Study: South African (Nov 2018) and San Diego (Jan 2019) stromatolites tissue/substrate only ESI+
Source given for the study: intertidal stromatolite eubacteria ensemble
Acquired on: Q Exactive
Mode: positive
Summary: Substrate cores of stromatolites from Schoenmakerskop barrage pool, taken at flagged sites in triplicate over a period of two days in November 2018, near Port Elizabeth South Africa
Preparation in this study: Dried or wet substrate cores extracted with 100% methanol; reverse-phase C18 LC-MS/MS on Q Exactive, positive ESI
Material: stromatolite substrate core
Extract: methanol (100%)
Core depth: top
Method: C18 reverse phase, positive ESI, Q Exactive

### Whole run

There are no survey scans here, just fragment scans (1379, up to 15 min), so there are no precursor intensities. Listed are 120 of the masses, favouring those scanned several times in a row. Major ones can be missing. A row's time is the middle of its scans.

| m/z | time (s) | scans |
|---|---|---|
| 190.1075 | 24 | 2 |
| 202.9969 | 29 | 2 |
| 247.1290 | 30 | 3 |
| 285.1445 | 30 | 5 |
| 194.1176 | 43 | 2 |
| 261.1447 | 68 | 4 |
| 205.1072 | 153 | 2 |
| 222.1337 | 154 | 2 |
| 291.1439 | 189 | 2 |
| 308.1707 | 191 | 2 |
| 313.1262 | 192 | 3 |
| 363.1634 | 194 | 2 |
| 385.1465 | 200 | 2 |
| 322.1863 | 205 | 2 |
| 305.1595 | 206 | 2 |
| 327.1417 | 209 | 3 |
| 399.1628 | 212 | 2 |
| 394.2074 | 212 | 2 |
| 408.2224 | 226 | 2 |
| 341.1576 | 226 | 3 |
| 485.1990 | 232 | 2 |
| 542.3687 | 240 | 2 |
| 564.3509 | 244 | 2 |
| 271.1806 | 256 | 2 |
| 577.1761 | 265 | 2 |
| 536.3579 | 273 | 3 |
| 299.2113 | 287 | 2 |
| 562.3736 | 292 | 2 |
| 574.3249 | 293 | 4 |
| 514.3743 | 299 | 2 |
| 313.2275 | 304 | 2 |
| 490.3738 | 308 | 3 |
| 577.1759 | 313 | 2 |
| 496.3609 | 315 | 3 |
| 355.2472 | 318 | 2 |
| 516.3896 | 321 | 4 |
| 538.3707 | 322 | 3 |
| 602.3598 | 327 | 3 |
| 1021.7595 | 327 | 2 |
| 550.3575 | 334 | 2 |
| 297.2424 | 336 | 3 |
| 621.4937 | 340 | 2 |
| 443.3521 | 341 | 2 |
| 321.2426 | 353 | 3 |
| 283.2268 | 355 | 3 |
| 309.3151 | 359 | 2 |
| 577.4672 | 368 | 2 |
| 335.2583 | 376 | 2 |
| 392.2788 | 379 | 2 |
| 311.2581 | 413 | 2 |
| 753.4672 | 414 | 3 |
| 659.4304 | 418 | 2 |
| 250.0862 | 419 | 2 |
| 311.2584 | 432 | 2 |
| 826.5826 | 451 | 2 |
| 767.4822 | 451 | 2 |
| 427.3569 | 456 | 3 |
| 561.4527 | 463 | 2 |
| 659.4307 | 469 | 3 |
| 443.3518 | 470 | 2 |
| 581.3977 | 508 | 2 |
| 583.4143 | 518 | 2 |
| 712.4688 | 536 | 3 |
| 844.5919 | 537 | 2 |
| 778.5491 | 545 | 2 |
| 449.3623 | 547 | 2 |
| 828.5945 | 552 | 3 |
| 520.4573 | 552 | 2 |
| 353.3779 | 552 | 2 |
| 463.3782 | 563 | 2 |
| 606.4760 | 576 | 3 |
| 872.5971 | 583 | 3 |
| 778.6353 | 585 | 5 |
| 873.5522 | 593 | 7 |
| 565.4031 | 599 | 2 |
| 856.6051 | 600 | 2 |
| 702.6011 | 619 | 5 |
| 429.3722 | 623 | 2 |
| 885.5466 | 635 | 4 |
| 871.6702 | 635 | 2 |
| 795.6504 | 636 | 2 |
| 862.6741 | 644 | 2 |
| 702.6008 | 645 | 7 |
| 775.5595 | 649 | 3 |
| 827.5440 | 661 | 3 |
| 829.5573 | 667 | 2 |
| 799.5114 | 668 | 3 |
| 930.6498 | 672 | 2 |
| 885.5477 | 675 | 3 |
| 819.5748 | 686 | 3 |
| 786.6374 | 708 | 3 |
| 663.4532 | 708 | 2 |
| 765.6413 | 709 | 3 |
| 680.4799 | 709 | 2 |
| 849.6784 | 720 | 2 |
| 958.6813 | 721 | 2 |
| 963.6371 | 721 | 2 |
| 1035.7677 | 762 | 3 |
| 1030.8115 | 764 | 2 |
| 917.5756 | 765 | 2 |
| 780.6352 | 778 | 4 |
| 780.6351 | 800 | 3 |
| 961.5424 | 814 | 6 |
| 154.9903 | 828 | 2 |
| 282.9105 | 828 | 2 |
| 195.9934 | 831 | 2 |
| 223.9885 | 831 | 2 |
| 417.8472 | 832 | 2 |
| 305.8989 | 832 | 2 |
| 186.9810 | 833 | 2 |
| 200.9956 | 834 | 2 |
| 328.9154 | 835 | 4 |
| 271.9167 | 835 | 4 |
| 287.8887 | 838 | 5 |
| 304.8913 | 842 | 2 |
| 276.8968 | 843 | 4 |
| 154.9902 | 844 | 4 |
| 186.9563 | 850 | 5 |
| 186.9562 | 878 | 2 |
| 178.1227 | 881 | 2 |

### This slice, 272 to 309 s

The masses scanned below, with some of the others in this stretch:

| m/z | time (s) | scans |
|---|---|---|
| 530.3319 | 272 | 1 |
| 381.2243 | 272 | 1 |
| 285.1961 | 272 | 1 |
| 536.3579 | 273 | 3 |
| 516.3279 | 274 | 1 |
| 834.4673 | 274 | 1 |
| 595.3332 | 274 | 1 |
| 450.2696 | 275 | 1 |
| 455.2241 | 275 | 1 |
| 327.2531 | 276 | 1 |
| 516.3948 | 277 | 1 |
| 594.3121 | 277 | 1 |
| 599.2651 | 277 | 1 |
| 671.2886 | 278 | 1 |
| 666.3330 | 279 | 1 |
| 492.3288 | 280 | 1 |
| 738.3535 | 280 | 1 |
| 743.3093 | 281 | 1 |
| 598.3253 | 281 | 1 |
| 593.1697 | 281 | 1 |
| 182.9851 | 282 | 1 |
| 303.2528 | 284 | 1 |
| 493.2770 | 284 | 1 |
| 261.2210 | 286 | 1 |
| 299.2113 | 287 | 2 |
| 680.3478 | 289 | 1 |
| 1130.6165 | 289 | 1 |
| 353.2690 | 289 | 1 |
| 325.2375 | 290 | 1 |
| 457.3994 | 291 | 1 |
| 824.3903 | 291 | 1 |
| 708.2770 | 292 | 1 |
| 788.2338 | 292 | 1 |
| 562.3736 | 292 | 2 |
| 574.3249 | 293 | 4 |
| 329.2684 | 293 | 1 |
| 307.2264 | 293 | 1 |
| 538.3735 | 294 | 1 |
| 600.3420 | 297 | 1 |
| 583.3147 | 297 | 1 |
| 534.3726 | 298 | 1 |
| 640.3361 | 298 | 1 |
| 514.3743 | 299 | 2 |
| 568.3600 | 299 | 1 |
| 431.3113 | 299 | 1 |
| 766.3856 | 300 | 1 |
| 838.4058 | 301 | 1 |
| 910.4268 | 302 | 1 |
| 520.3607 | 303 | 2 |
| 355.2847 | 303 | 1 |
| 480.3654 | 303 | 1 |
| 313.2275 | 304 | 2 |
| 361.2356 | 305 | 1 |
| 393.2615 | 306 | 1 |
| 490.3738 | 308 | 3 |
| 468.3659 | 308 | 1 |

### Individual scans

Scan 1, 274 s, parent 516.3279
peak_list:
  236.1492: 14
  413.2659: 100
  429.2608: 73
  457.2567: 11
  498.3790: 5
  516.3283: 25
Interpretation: Likely formula C28H47NO6 ([M+Na]+, ion C28H47NNaO6+). This scan alone may not settle the call. Estimated probability 0.75.
Peaks: 236.1492: C10H22NO5+; 413.2659: C24H38NaO4+; 429.2608: C24H38NaO5+ (loss of C4H9NO); 457.2567: C25H38NaO6+ (loss of C3H9N); 516.3283: C28H47NNaO6+ precursor
Ranked candidates for C28H47NO6 [M+Na]+: CC(CCC(=O)N(CCO)CCO)C1CCC2C3C(=O)CC4CC(O)CCC4(C)C3CC(O)C12C (in silico), p=0.08; CCOC(=O)CNC(=O)CCC(C)C1CCC2C3C(O)CC4CC(O)CCC4(C)C3CC(O)C12C, p=0.03; not listed, p=0.89

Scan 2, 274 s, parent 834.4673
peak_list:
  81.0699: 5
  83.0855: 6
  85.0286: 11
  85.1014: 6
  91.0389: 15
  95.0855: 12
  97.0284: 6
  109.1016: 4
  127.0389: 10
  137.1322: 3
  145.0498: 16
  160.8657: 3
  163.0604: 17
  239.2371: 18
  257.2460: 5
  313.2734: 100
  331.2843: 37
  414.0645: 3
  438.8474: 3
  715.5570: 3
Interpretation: Likely formula C37H68O19 ([M+NH4]+, ion C37H72NO19+). Estimated probability 0.87.
Peaks: 81.0699: C6H9+; 83.0855: C6H11+; 85.0286: C4H5O2+; 85.1014: C6H13+; 91.0389: C3H7O3+; 95.0855: C7H11+; 97.0284: C5H5O2+; 109.1016: C8H13+; 127.0389: C6H7O3+; 145.0498: C6H9O4+; 163.0604: C6H11O5+; 239.2371: C16H31O+; 257.2460: C16H33O2+; 313.2734: C19H37O3+; 331.2843: C19H39O4+

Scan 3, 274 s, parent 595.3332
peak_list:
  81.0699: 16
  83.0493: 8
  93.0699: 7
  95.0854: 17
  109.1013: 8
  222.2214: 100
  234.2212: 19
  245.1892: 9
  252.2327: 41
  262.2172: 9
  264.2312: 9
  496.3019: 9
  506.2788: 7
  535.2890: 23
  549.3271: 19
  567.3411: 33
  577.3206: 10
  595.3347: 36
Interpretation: Candidate ion formulas, none certain: C29H47N4O9+ 0.36. Neutral losses: CH2O2 to 549.3271. Low-mass fragments fit 109.1013 C8H13+, 95.0854 C7H11+, 93.0699 C7H9+, 83.0493 C5H7O+, 81.0699 C6H9+.

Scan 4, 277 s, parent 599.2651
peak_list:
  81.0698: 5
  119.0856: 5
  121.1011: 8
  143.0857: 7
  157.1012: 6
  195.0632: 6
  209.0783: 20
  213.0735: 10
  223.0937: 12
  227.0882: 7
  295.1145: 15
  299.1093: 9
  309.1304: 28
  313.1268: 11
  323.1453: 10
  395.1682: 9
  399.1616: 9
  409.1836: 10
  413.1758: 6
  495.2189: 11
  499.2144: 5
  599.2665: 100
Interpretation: Likely formula C27H44O13 ([M+Na]+, ion C27H44NaO13+). Estimated probability 0.86.
Peaks: 81.0698: C6H9+; 119.0856: C9H11+; 121.1011: C9H13+; 143.0857: C11H11+; 157.1012: C12H13+; 195.0632: C8H12NaO4+; 209.0783: C9H14NaO4+; 213.0735: C8H14NaO5+; 223.0937: C10H16NaO4+; 227.0882: C9H16NaO5+; 295.1145: C13H20NaO6+; 299.1093: C12H20NaO7+; 309.1304: C14H22NaO6+; 323.1453: C15H24NaO6+; 399.1616: C17H28NaO9+; 413.1758: C18H30NaO9+; 495.2189: C23H36NaO10+; 499.2144: C22H36NaO11+; 599.2665: C27H44NaO13+ precursor

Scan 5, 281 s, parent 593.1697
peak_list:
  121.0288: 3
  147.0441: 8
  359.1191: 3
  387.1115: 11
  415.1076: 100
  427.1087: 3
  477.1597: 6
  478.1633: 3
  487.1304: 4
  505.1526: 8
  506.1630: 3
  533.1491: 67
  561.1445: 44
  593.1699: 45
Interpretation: Tentative composition C37H25N2O6+. Estimated probability 0.66.
Peaks: 147.0441: C9H7O2+; 387.1115: C26H15N2O2+; 415.1076: C27H15N2O3+; 477.1597: C33H21N2O2+; 505.1526: C34H21N2O3+ (loss of C3H4O3); 533.1491: C35H21N2O4+ (loss of C2H4O2); 561.1445: C36H21N2O5+ (loss of CH4O); 593.1699: C37H25N2O6+ precursor

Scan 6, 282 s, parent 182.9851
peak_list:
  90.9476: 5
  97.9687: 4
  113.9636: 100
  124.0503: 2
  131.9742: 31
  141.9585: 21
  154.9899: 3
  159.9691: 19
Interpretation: Likely inorganic or metal-containing ion. Estimated probability 0.80.

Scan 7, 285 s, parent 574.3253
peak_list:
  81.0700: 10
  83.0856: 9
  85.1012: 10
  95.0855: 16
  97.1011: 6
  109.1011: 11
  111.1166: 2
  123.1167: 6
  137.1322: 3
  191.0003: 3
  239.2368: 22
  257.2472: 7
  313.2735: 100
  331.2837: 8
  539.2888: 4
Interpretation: Tentatively the lipid SQMG 16:0 (C25H48O11S, [M+NH4]+). Estimated probability 0.59.
Peaks: 81.0700: C6H9+; 83.0856: C6H11+; 85.1012: C6H13+; 95.0855: C7H11+; 97.1011: C7H13+; 109.1011: C8H13+; 123.1167: C9H15+; 239.2368: C16H31O+; 257.2472: C16H33O2+; 313.2735: C19H37O3+; 331.2837: C19H39O4+

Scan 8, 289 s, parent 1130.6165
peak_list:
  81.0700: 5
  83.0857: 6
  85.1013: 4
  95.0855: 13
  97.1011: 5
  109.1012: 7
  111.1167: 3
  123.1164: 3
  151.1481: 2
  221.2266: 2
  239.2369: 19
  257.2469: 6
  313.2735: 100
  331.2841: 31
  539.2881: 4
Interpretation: Appears at about the same time as scan 7, and the two masses fit one molecule, C25H48O11S, as [M+NH4]+ there and [2M+NH4]+ here. Tentatively the lipid SQMG 16:0 (C25H48O11S, [2M+NH4]+). This ion alone may not settle the call. Estimated probability 0.55.
Peaks: 81.0700: C6H9+; 83.0857: C6H11+; 85.1013: C6H13+; 95.0855: C7H11+; 97.1011: C7H13+; 109.1012: C8H13+; 239.2369: C16H31O+; 257.2469: C16H33O2+; 313.2735: C19H37O3+; 331.2841: C19H39O4+

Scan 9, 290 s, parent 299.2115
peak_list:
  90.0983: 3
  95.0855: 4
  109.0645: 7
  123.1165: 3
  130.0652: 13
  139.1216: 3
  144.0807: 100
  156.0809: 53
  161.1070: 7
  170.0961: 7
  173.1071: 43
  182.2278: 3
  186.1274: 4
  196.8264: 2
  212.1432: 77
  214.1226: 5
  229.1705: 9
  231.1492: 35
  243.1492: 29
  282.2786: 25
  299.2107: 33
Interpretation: Likely formula C19H26N2O ([M+H]+, ion C19H27N2O+). Estimated probability 0.99. Class: Indoles and derivatives.
Peaks: 95.0855: C7H11+; 109.0645: C7H9O+; 130.0652: C9H8N+; 144.0807: C10H10N+; 156.0809: C11H10N+; 161.1070: C10H13N2+; 170.0961: C12H12N+; 173.1071: C11H13N2+; 212.1432: C15H18N+ (loss of C4H9NO); 214.1226: C14H16NO+ (loss of C5H11N); 229.1705: C15H21N2+ (loss of C4H6O); 231.1492: C14H19N2O+ (loss of C5H8); 243.1492: C15H19N2O+ (loss of C4H8); 299.2107: C19H27N2O+ precursor

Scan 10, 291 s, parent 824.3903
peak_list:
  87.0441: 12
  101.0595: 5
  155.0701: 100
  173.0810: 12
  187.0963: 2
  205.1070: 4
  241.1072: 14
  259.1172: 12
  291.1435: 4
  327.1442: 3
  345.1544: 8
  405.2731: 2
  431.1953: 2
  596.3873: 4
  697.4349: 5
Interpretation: Likely formula C37H58O19 ([M+NH4]+, ion C37H62NO19+). Estimated probability 0.84.
Peaks: 87.0441: C4H7O2+; 101.0595: C5H9O2+; 155.0701: C8H11O3+; 173.0810: C8H13O4+; 205.1070: C9H17O5+; 241.1072: C12H17O5+; 259.1172: C12H19O6+; 345.1544: C16H25O8+
Ranked candidates for C37H58O19 [M+NH4]+: COC(=O)CC(C)OC(=O)CC(C)OC(=O)CC(C)OC(=O)CC(C)OC(=O)CC(C)OC(=O)CC(C)OC(=O)CC(C)OC(=O)CC(C)OC(=O)CC(C)O (in silico), p=0.16; COC(C)CC(=O)OC(C)CC(=O)OC(C)CC(=O)OC(C)CC(=O)OC(C)CC(=O)OC(C)CC(=O)OC(C)CC(=O)OC(C)CC(=O)OC(C)CC(=O)O (in silico), p=0.03; not listed, p=0.81

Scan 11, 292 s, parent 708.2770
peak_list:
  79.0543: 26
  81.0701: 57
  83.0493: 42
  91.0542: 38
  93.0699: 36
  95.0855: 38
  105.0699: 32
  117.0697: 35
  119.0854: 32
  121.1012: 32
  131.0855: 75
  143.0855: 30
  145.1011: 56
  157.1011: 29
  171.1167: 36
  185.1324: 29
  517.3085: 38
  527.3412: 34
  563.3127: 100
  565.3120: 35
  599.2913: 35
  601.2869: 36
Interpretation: Low-mass fragments fit 171.1167 C13H15+, 157.1011 C12H13+, 145.1011 C11H13+, 143.0855 C11H11+, 131.0855 C10H11+, 121.1012 C9H13+, 119.0854 C9H11+, 117.0697 C9H9+, 105.0699 C8H9+, 95.0855 C7H11+, 93.0699 C7H9+, 91.0542 C7H7+, 83.0493 C5H7O+, 81.0701 C6H9+, 79.0543 C6H7+.

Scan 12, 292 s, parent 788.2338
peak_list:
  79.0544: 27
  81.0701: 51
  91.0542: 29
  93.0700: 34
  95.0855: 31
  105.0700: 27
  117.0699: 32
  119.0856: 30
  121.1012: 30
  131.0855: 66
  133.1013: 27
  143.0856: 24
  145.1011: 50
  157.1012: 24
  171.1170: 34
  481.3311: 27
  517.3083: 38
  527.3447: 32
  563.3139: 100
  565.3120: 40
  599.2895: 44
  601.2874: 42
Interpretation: Low-mass fragments fit 171.1170 C13H15+, 157.1012 C12H13+, 145.1011 C11H13+, 143.0856 C11H11+, 133.1013 C10H13+, 131.0855 C10H11+, 121.1012 C9H13+, 119.0856 C9H11+, 117.0699 C9H9+, 105.0700 C8H9+, 95.0855 C7H11+, 93.0700 C7H9+, 91.0542 C7H7+, 81.0701 C6H9+, 79.0544 C6H7+.

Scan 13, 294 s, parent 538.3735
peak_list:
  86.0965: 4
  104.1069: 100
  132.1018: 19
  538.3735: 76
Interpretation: Tentative composition C28H53NNaO7+. This ion alone may not settle the call. Estimated probability 0.51.
Peaks: 104.1069: C5H14NO+; 132.1018: C6H14NO2+; 538.3735: C28H53NNaO7+ precursor

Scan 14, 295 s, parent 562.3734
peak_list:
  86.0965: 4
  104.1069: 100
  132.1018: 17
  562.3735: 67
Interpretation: Tentatively LDGCC 22:6, CCC=CCC=CCC=CCC=CCC=CCC=CCCC(=O)OCC(O)COC(OCC[N+](C)(C)C)C(=O)[O-] or a related isomer (C32H51NO7, [M+H]+). Estimated probability 0.67. Class: Glycerolipids.
Peaks: 104.1069: C5H14NO+; 132.1018: C6H14NO2+; 562.3735: C32H52NO7+ precursor

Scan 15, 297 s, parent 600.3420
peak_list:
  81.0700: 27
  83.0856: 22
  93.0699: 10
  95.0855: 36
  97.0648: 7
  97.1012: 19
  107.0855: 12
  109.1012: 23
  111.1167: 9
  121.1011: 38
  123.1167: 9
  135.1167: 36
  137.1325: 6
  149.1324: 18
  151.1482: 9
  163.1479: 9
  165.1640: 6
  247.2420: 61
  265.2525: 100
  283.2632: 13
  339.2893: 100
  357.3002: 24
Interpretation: Tentatively the lipid SQMG 18:1 (C27H50O11S, [M+NH4]+). Estimated probability 0.57.
Peaks: 81.0700: C6H9+; 83.0856: C6H11+; 93.0699: C7H9+; 95.0855: C7H11+; 97.0648: C6H9O+; 97.1012: C7H13+; 107.0855: C8H11+; 109.1012: C8H13+; 111.1167: C8H15+; 121.1011: C9H13+; 123.1167: C9H15+; 135.1167: C10H15+; 137.1325: C10H17+; 149.1324: C11H17+; 151.1482: C11H19+; 163.1479: C12H19+; 165.1640: C12H21+; 247.2420: C18H31+; 265.2525: C18H33O+; 283.2632: C18H35O2+; 339.2893: C21H39O3+; 357.3002: C21H41O4+

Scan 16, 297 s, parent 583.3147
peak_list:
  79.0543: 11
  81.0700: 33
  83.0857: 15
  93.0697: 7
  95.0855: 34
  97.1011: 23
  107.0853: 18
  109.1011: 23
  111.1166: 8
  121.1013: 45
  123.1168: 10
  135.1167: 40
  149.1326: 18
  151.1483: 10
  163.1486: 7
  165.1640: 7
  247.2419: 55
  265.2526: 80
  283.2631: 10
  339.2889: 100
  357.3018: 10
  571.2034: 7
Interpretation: Elutes with scan 15, and together they fit one molecule, C27H50O11S, as [M+NH4]+ there and [M+H]+ here. Tentatively the lipid SQMG 18:1 (C27H50O11S, [M+H]+). Estimated probability 0.55.
Peaks: 79.0543: C6H7+; 81.0700: C6H9+; 83.0857: C6H11+; 93.0697: C7H9+; 95.0855: C7H11+; 97.1011: C7H13+; 107.0853: C8H11+; 109.1011: C8H13+; 111.1166: C8H15+; 121.1013: C9H13+; 123.1168: C9H15+; 135.1167: C10H15+; 149.1326: C11H17+; 151.1483: C11H19+; 163.1486: C12H19+; 165.1640: C12H21+; 247.2419: C18H31+; 265.2526: C18H33O+; 283.2631: C18H35O2+; 339.2889: C21H39O3+

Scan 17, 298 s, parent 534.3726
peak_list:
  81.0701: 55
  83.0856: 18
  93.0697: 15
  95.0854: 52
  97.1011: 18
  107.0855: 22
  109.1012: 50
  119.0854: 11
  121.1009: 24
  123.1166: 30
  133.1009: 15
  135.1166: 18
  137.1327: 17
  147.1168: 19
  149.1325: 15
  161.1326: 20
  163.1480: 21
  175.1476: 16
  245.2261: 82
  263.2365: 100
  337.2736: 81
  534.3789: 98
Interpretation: Low-mass fragments fit 163.1480 C12H19+, 161.1326 C12H17+, 149.1325 C11H17+, 147.1168 C11H15+, 137.1327 C10H17+, 135.1166 C10H15+, 133.1009 C10H13+, 123.1166 C9H15+, 121.1009 C9H13+, 119.0854 C9H11+, 109.1012 C8H13+, 107.0855 C8H11+, 97.1011 C7H13+, 95.0854 C7H11+, 93.0697 C7H9+, 83.0856 C6H11+, 81.0701 C6H9+.

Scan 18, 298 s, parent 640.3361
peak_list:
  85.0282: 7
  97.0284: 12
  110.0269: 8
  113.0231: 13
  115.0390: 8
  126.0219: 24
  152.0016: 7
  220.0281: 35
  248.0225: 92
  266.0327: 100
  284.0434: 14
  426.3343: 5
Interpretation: Low-mass fragments fit 115.0390 C5H7O3+, 113.0231 C5H5O3+, 97.0284 C5H5O2+, 85.0282 C4H5O2+.

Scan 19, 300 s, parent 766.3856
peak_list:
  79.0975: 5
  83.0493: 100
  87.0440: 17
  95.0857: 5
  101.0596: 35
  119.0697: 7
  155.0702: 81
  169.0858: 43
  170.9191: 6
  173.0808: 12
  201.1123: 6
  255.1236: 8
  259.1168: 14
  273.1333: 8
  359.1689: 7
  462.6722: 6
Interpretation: Tentative composition C35H60NO17+. Estimated probability 0.51.
Peaks: 83.0493: C5H7O+; 87.0440: C4H7O2+; 95.0857: C7H11+; 101.0596: C5H9O2+; 119.0697: C5H11O3+; 155.0702: C8H11O3+; 169.0858: C9H13O3+; 173.0808: C8H13O4+; 201.1123: C10H17O4+; 255.1236: C13H19O5+; 259.1168: C12H19O6+; 273.1333: C13H21O6+; 359.1689: C17H27O8+

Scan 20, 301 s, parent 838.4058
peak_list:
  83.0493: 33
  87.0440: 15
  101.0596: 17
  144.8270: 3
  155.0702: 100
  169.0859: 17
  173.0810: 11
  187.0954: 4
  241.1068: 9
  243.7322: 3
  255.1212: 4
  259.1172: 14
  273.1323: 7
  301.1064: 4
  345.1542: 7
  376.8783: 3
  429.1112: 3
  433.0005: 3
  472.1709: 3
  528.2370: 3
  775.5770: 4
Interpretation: Likely formula C38H60O19 ([M+NH4]+, ion C38H64NO19+). Estimated probability 0.86.
Peaks: 83.0493: C5H7O+; 87.0440: C4H7O2+; 101.0596: C5H9O2+; 155.0702: C8H11O3+; 169.0859: C9H13O3+; 173.0810: C8H13O4+; 241.1068: C12H17O5+; 259.1172: C12H19O6+; 273.1323: C13H21O6+; 345.1542: C16H25O8+

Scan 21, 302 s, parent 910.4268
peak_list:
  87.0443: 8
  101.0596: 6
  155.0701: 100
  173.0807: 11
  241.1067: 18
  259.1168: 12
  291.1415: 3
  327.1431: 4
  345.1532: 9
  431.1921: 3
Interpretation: Tentative composition C41H68NO21+. Estimated probability 0.53.
Peaks: 87.0443: C4H7O2+; 101.0596: C5H9O2+; 155.0701: C8H11O3+; 173.0807: C8H13O4+; 241.1067: C12H17O5+; 259.1168: C12H19O6+; 327.1431: C16H23O7+; 345.1532: C16H25O8+

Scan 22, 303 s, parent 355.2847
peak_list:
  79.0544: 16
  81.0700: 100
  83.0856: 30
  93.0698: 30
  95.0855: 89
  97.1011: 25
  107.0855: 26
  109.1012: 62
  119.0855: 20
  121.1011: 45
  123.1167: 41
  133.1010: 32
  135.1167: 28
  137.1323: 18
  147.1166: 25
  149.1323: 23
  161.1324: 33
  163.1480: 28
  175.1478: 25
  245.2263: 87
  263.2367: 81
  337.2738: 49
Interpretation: Likely formula C21H38O4 ([M+H]+, ion C21H39O4+). Estimated probability 0.95.
Peaks: 79.0544: C6H7+; 81.0700: C6H9+; 83.0856: C6H11+; 93.0698: C7H9+; 95.0855: C7H11+; 97.1011: C7H13+; 107.0855: C8H11+; 109.1012: C8H13+; 119.0855: C9H11+; 121.1011: C9H13+; 123.1167: C9H15+; 133.1010: C10H13+; 135.1167: C10H15+; 137.1323: C10H17+; 147.1166: C11H15+; 149.1323: C11H17+; 161.1324: C12H17+; 163.1480: C12H19+; 175.1478: C13H19+; 245.2263: C18H29+; 263.2367: C18H31O+ (loss of C3H8O3); 337.2738: C21H37O3+ (loss of H2O)

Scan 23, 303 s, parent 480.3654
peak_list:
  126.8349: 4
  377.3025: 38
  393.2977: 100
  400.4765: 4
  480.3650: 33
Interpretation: Tentative composition C26H51NNaO5+. Estimated probability 0.62.
Peaks: 377.3025: C22H42NaO3+; 480.3650: C26H51NNaO5+ precursor

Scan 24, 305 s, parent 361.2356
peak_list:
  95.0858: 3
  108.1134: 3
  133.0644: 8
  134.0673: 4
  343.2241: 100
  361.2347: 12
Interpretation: Tentative composition C20H34NaO4+. This scan alone may not settle the call. Estimated probability 0.79.
Peaks: 133.0644: C9H9O+; 343.2241: C20H32NaO3+ (loss of H2O); 361.2347: C20H34NaO4+ precursor

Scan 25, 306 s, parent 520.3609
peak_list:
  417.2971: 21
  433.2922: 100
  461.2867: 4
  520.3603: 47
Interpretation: Tentative composition C28H51NNaO6+. This scan alone may not settle the call. Estimated probability 0.76.
Peaks: 417.2971: C24H42NaO4+; 433.2922: C24H42NaO5+ (loss of C4H9NO); 520.3603: C28H51NNaO6+ precursor

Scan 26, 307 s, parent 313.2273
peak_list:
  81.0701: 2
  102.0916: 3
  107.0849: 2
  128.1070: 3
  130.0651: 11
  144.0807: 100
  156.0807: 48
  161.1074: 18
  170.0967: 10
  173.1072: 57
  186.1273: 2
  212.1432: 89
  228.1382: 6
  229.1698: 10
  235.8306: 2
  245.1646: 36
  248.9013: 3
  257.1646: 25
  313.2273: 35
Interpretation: Likely formula C20H28N2O ([M+H]+, ion C20H29N2O+). Estimated probability 0.98.
Peaks: 130.0651: C9H8N+; 144.0807: C10H10N+; 156.0807: C11H10N+; 161.1074: C10H13N2+; 170.0967: C12H12N+; 173.1072: C11H13N2+; 212.1432: C15H18N+; 228.1382: C15H18NO+ (loss of C5H11N); 229.1698: C15H21N2+ (loss of C5H8O); 245.1646: C15H21N2O+ (loss of C5H8); 257.1646: C16H21N2O+ (loss of C4H8); 313.2273: C20H29N2O+ precursor

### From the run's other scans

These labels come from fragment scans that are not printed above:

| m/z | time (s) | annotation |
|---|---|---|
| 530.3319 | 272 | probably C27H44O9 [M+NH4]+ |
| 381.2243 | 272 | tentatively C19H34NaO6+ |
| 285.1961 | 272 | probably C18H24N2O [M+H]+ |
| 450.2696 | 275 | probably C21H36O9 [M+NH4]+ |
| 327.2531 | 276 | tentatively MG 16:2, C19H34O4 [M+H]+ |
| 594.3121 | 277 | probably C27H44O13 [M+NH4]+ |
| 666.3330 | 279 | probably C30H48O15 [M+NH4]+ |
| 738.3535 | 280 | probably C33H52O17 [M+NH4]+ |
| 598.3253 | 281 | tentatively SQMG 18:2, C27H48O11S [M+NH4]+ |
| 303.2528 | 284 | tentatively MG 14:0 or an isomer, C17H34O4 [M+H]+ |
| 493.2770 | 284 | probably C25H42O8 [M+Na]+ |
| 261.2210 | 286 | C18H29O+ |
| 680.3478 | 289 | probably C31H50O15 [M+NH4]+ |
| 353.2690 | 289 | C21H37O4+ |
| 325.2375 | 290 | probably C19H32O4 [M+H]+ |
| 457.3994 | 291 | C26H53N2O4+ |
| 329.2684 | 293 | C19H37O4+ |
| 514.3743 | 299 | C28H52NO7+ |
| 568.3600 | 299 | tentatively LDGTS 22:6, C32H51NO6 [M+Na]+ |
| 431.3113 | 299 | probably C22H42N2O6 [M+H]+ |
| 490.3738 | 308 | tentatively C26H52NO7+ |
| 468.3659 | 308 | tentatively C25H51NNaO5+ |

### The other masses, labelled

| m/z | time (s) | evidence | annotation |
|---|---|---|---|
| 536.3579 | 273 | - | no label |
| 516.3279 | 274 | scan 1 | probably C28H47NO6 [M+Na]+ |
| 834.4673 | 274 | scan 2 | probably C37H68O19 [M+NH4]+ |
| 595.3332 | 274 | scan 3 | no label |
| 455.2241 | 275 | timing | probably [M+Na]+ of the molecule that gives 450.2696 (C21H36O9) |
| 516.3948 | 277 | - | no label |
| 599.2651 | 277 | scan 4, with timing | probably [M+Na]+ of the molecule that gives 594.3121 (C27H44O13) |
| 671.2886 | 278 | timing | probably [M+Na]+ of the molecule that gives 666.3330 (C30H48O15) |
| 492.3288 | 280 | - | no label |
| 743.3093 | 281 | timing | probably [M+Na]+ of the molecule that gives 738.3535 (C33H52O17) |
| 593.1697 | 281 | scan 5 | tentatively C37H25N2O6+ |
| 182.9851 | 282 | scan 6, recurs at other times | probably an inorganic or metal-containing ion (perhaps background, or a peak's tail) |
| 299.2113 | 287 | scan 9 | probably C19H26N2O [M+H]+ |
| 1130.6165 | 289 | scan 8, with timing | probably [2M+NH4]+ of the molecule that gives 574.3249 (tentatively SQMG 16:0) |
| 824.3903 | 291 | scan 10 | probably C37H58O19 [M+NH4]+ |
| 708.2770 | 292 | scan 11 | no label |
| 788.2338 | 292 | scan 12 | no label |
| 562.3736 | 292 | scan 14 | tentatively LDGCC 22:6 or an isomer, C32H51NO7 [M+H]+ |
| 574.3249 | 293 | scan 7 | tentatively SQMG 16:0, C25H48O11S [M+NH4]+ |
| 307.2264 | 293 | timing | probably [M+H-H2O]+ of the molecule that gives 325.2375 (C19H32O4) |
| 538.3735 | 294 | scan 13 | tentatively C28H53NNaO7+ |
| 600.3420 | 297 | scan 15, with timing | probably [M+NH4]+ of the molecule that gives 583.3147 (tentatively SQMG 18:1) |
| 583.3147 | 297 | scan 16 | tentatively SQMG 18:1, C27H50O11S [M+H]+ |
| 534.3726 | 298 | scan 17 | no label |
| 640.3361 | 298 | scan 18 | no label |
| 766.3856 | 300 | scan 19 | tentatively C35H60NO17+ |
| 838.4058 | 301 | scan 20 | probably C38H60O19 [M+NH4]+ |
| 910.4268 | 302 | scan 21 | tentatively C41H68NO21+ |
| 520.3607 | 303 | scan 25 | tentatively C28H51NNaO6+ |
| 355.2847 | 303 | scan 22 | probably C21H38O4 [M+H]+ |
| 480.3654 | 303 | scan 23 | tentatively C26H51NNaO5+ |
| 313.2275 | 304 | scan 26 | probably C20H28N2O [M+H]+ |
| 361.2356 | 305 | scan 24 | tentatively C20H34NaO4+ |
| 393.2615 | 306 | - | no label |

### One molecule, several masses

- At 275 s, 2 masses probably come from one molecule, C21H36O9: 450.2696 [M+NH4]+ and 455.2241 [M+Na]+.
- At 277 s, 2 masses probably come from one molecule, C27H44O13: 594.3121 [M+NH4]+ and 599.2651 [M+Na]+.
- At 279 s, 2 masses probably come from one molecule, C30H48O15: 666.3330 [M+NH4]+ and 671.2886 [M+Na]+.
- At 280 s, 2 masses probably come from one molecule, C33H52O17: 738.3535 [M+NH4]+ and 743.3093 [M+Na]+.
- At 290 s, 2 masses probably come from one molecule, C19H32O4: 325.2375 [M+H]+ and 307.2264 [M+H-H2O]+.
- At 293 s, 2 masses probably come from one molecule, tentatively SQMG 16:0 (C25H48O11S): 574.3249 [M+NH4]+ and 1130.6165 [2M+NH4]+.
- At 297 s, 2 masses probably come from one molecule, tentatively SQMG 18:1 (C27H50O11S): 583.3147 [M+H]+ and 600.3420 [M+NH4]+.